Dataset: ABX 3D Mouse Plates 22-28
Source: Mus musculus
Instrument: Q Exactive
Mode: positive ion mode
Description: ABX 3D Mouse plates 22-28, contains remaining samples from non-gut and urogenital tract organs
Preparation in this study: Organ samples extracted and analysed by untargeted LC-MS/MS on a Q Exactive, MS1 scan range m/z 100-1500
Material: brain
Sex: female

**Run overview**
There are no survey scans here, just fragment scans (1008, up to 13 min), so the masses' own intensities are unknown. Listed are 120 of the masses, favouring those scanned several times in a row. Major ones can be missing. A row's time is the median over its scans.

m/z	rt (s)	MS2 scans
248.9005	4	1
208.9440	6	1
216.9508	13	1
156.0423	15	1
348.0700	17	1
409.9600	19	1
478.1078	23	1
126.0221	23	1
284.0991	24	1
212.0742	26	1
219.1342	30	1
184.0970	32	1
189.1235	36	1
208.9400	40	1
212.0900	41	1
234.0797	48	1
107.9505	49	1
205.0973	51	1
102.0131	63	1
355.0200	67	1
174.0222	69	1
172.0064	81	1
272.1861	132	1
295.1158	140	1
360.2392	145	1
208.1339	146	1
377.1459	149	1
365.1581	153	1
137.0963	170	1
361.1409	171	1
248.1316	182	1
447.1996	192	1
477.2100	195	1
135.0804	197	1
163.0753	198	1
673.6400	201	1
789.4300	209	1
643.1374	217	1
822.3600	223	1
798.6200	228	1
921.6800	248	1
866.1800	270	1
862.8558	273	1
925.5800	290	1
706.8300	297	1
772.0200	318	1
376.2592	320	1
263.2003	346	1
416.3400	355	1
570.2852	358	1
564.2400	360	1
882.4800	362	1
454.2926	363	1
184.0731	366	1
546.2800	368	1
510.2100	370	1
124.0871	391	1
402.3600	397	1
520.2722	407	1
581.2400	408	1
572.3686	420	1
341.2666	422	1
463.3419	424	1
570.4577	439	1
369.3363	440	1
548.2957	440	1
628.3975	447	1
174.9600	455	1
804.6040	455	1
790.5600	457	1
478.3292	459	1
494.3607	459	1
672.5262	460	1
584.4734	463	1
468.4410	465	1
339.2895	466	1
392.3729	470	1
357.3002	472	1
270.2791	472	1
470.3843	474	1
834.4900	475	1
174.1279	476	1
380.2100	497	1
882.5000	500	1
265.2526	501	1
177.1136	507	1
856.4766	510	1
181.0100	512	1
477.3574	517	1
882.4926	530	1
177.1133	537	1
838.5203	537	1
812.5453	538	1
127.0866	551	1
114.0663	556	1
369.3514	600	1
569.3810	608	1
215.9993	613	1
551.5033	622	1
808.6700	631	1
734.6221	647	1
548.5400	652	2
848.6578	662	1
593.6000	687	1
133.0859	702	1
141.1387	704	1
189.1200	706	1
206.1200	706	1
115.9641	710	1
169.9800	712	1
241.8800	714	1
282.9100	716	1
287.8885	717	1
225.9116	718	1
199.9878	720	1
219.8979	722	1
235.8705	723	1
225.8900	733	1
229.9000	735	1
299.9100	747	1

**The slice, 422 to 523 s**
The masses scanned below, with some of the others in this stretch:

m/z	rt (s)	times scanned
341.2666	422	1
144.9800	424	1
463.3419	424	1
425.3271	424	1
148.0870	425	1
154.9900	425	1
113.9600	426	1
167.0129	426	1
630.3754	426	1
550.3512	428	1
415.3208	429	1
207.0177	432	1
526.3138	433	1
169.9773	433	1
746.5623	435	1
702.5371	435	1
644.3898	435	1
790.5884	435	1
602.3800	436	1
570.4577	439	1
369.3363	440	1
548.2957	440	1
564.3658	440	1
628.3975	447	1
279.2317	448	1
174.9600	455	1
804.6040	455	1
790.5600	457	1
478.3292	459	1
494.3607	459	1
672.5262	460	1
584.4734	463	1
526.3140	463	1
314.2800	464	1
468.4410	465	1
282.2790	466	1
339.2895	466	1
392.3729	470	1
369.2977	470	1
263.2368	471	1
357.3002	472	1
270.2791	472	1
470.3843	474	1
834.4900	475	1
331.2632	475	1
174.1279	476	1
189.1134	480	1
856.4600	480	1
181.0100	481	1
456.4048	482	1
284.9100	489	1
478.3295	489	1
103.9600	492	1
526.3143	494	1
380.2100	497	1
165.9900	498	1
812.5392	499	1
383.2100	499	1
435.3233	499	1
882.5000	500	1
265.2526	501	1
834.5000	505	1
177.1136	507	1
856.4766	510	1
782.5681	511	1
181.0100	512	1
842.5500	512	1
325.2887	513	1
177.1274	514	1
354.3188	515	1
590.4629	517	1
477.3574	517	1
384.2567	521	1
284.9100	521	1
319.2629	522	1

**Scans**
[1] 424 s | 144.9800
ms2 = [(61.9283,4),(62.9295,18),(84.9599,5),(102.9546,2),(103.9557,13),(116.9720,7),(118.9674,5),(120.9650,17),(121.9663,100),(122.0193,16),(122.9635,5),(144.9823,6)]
Reads as inorganic or metal-containing ion. Estimated probability 0.80.

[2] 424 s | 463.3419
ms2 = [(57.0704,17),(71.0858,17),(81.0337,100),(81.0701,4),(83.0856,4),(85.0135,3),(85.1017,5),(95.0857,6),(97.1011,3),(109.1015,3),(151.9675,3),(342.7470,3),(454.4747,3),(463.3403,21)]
Ion formula probably C28H47O5+. May be an in-source fragment. Estimated probability 0.78.

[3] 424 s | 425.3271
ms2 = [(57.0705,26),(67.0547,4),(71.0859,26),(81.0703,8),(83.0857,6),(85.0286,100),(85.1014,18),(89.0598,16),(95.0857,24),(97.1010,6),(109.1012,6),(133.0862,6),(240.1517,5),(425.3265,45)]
Ion formula probably C25H45O5+. Estimated probability 0.64.

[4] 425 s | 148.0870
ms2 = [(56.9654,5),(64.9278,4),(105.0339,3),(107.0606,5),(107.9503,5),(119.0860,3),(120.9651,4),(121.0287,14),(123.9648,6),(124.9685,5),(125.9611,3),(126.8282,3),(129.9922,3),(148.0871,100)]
Ion formula probably C8H10N3+. A better scan would help confirm this.

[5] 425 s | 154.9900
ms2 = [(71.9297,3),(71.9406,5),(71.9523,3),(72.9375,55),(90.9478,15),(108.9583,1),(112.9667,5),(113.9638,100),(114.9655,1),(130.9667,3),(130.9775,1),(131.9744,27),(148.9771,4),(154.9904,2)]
Reads as inorganic or metal-containing ion. Estimated probability 0.80.

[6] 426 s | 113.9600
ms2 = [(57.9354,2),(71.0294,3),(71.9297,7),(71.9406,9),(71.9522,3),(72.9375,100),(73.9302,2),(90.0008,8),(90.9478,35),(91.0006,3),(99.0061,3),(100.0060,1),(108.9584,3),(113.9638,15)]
Reads as inorganic or metal-containing ion. Estimated probability 0.80.

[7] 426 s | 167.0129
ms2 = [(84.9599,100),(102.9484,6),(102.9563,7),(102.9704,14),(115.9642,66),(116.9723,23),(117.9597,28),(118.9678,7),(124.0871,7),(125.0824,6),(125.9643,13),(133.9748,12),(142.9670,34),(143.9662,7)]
Reads as inorganic or metal-containing ion. Estimated probability 0.80.

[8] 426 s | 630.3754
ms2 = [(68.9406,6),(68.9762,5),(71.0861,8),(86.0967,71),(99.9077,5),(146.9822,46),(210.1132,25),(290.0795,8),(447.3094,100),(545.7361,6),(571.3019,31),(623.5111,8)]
Tentatively the lipid PC 22:1;O (C30H58NO9P, [M+Na]+). Estimated probability 0.63.

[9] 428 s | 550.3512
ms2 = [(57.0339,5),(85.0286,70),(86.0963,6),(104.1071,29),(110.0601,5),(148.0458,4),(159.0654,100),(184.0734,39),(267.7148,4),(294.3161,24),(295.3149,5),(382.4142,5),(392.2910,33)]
Tentatively the lipid PE O-22:2;O (C27H52NO8P, [M+H]+). Estimated probability 0.82.

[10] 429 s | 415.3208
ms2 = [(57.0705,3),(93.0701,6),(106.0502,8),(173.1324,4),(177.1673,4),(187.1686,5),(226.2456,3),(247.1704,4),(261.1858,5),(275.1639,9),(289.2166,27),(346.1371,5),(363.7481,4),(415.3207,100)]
Ion formula probably C27H43O3+. Estimated probability 0.88.

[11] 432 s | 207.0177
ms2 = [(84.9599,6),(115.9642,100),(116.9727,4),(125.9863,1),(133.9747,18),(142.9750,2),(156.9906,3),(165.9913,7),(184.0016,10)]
Reads as inorganic or metal-containing ion. Estimated probability 0.80.

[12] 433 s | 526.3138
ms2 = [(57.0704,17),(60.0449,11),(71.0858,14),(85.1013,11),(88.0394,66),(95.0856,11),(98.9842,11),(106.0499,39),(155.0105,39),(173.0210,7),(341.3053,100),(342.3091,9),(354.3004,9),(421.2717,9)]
Tentatively the lipid LPS 18:0 (C24H48NO9P, [M+H]+). Estimated probability 0.70.

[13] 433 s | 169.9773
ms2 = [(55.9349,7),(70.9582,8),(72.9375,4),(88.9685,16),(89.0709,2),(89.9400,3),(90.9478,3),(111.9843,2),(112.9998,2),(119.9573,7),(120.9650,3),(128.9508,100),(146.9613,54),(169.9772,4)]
Reads as inorganic or metal-containing ion. Estimated probability 0.80.

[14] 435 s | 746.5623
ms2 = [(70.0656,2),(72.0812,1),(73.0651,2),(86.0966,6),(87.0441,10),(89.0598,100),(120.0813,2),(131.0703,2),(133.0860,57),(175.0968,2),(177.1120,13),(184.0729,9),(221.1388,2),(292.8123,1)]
Ion formula probably C37H80NO13+. Estimated probability 0.66. Class: Organooxygen compounds.
Possible structures for C37H76O13 [M+NH4]+ (probability):
0.16 CCCCCCCCCCCCCOCCOCCOCCOCCOCCOCCOCCOCCOCCOCCOCCOCCO
0.06 CCCCCCCCCCCC(C)OCCOCCOCCOCCOCCOCCOCCOCCOCCOCCOCCOCCO (in silico)
0.78 not listed

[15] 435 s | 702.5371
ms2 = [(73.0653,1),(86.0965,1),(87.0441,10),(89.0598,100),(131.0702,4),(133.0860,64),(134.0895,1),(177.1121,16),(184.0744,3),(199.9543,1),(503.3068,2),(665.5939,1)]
C35H76NO12+; most likely C35H72O12 as [M+NH4]+. No structure assigned. Estimated probability 0.86. Class: Organooxygen compounds.
Possible structures for C35H72O12 [M+NH4]+ (probability):
0.46 CCCCCCCCCCCCCOCCOCCOCCOCCOCCOCCOCCOCCOCCOCCOCCO
0.04 CC(C)CCCCCCCCCCOCCOCCOCCOCCOCCOCCOCCOCCOCCOCCOCCO
0.50 not listed

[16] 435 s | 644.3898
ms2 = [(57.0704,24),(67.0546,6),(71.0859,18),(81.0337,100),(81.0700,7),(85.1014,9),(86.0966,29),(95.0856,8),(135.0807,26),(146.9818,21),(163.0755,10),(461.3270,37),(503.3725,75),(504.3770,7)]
Tentatively the lipid PC 23:1;O (C31H60NO9P, [M+Na]+). A better scan would help confirm this. Estimated probability 0.56.

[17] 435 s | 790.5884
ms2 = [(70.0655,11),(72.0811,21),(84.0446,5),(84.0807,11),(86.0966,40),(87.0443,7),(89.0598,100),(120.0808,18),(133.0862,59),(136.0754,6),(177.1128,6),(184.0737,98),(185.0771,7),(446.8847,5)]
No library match. Formula: undetermined. Small ions: 133.0862 C6H13O3+, 120.0808 C8H10N+, 89.0598 C4H9O2+, 86.0966 C5H12N+, 72.0811 C4H10N+. Possible markers: 133.0862 (polyethylene glycol unit), 120.0808 (phenylalanine immonium), 89.0598 (polyethylene glycol unit).

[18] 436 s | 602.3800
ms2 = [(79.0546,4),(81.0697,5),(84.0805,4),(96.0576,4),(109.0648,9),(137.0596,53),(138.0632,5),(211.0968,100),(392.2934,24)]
Probably PE 26:3, C31H56NO8P, as [M+H]+. Estimated probability 0.87.

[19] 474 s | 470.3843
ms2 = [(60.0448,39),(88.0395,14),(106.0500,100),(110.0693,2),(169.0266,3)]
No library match. Tentative formulas, best first: C27H52NO5+ 0.78. Top candidate: [M+H]+ of C27H51NO5. Small ions: 106.0500 C3H8NO3+, 88.0395 C3H6NO2+, 60.0448 C2H6NO+.

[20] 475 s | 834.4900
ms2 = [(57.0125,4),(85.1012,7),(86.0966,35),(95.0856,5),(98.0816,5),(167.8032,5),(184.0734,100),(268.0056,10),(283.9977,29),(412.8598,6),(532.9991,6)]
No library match. Formula: undetermined. Small ions: 86.0966 C5H12N+, 85.1012 C6H13+.

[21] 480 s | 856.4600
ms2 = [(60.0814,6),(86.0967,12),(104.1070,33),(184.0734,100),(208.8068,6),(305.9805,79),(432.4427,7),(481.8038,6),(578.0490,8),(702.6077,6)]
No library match. Formula: undetermined. Small ions: 104.1070 C5H14NO+, 86.0967 C5H12N+, 60.0814 C3H10N+. Possible markers: 104.1070 (choline).

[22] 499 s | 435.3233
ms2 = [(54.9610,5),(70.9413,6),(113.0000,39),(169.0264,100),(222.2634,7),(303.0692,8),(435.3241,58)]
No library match. Tentative formulas, best first: C23H48O5P+ 0.09.

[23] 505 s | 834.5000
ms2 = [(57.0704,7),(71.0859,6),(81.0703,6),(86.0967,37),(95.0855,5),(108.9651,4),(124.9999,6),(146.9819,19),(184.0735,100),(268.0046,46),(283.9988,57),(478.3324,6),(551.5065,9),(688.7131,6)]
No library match. Formula: undetermined. Small ions: 95.0855 C7H11+, 86.0967 C5H12N+, 81.0703 C6H9+, 71.0859 C5H11+, 57.0704 C4H9+.

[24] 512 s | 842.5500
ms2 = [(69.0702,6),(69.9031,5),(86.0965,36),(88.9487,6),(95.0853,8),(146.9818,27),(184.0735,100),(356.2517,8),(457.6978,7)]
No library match. Formula: undetermined. Small ions: 95.0853 C7H11+, 86.0965 C5H12N+, 69.0702 C5H9+.

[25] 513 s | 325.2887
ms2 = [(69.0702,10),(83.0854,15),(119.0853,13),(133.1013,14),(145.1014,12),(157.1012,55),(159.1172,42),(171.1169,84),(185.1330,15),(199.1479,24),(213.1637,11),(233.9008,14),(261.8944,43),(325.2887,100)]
Ion formula probably C24H37+. Estimated probability 0.78.

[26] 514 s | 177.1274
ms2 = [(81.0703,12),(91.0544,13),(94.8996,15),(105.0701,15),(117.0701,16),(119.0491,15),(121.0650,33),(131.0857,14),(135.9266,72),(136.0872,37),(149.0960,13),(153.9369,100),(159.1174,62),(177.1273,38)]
Composition C12H17O+; not identified further.

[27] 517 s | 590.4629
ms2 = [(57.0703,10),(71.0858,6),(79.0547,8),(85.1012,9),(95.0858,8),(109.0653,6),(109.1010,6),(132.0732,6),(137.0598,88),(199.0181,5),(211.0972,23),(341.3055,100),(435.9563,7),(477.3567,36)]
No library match. Tentative formulas, best first: C32H64NO8+ 0.87. Small ions: 109.1010 C8H13+, 95.0858 C7H11+, 85.1012 C6H13+, 79.0547 C6H7+, 57.0703 C4H9+.

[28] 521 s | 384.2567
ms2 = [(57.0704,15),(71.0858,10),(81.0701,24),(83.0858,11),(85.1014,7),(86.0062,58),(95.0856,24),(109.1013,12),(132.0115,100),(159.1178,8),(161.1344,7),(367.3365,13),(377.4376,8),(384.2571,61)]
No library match. Tentative formulas, best first: C21H38NO3S+ 0.77. Top candidate: [M+H]+ of C21H37NO3S. Small ions: 109.1013 C8H13+, 95.0856 C7H11+, 83.0858 C6H11+, 81.0701 C6H9+, 57.0704 C4H9+.

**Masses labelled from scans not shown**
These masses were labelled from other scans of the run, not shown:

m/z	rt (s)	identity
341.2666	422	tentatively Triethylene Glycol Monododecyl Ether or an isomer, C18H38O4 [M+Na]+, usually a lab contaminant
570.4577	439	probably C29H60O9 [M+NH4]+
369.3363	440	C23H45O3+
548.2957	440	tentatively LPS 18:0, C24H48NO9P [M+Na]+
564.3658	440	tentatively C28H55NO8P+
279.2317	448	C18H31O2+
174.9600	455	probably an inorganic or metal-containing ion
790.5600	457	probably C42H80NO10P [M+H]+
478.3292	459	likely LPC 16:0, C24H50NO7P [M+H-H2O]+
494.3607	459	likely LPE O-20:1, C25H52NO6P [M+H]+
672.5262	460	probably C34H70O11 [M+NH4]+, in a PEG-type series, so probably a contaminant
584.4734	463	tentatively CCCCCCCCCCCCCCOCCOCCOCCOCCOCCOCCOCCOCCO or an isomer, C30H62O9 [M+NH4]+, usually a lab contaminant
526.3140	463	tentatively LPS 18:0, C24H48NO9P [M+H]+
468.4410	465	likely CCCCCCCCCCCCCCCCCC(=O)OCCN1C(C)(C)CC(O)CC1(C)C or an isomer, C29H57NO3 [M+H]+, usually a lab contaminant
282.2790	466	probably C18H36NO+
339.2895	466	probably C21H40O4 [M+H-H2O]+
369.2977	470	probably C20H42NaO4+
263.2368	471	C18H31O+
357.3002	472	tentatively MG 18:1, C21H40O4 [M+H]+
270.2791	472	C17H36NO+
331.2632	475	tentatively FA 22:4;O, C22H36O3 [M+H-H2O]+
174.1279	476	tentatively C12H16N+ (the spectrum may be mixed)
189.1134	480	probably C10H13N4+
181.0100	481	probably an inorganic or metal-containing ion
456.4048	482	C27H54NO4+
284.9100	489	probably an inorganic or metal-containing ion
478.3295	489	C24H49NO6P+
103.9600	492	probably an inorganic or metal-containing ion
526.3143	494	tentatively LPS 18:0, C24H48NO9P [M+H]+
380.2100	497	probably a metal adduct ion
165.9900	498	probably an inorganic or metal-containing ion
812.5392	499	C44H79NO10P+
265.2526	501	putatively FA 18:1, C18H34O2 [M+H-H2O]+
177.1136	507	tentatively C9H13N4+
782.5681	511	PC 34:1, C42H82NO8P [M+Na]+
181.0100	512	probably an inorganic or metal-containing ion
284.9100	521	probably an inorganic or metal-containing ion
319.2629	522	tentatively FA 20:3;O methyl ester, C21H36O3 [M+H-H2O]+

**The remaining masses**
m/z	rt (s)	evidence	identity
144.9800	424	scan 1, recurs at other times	probably an inorganic or metal-containing ion (perhaps background, or a peak's tail)
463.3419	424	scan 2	tentatively C28H47O5+
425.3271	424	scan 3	tentatively C25H45O5+
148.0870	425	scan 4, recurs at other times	tentatively C8H10N3+ (perhaps background, or a peak's tail)
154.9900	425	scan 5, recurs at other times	probably an inorganic or metal-containing ion (perhaps background, or a peak's tail)
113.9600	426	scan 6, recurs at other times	probably an inorganic or metal-containing ion (perhaps background, or a peak's tail)
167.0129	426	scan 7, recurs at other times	probably an inorganic or metal-containing ion (perhaps background, or a peak's tail)
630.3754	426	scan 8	tentatively PC 22:1;O, C30H58NO9P [M+Na]+
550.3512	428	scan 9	tentatively PE O-22:2;O, C27H52NO8P [M+H]+
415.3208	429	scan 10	tentatively C27H43O3+
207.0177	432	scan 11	probably an inorganic or metal-containing ion
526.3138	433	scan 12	tentatively LPS 18:0, C24H48NO9P [M+H]+
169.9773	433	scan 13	probably an inorganic or metal-containing ion
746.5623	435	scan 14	tentatively C37H80NO13+
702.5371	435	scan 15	probably C35H72O12 [M+NH4]+
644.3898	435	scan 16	tentatively PC 23:1;O, C31H60NO9P [M+Na]+
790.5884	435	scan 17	unassigned
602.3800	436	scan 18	likely PE 26:3, C31H56NO8P [M+H]+
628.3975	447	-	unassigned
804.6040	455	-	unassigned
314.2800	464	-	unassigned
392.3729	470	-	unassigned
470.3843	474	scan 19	unassigned
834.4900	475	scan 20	unassigned
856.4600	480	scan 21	unassigned
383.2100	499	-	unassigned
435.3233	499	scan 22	unassigned
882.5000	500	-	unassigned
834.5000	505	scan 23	unassigned
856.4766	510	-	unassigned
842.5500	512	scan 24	unassigned
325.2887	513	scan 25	tentatively C24H37+
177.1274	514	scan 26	probably C12H17O+
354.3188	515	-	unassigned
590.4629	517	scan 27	unassigned
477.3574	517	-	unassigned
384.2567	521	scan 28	unassigned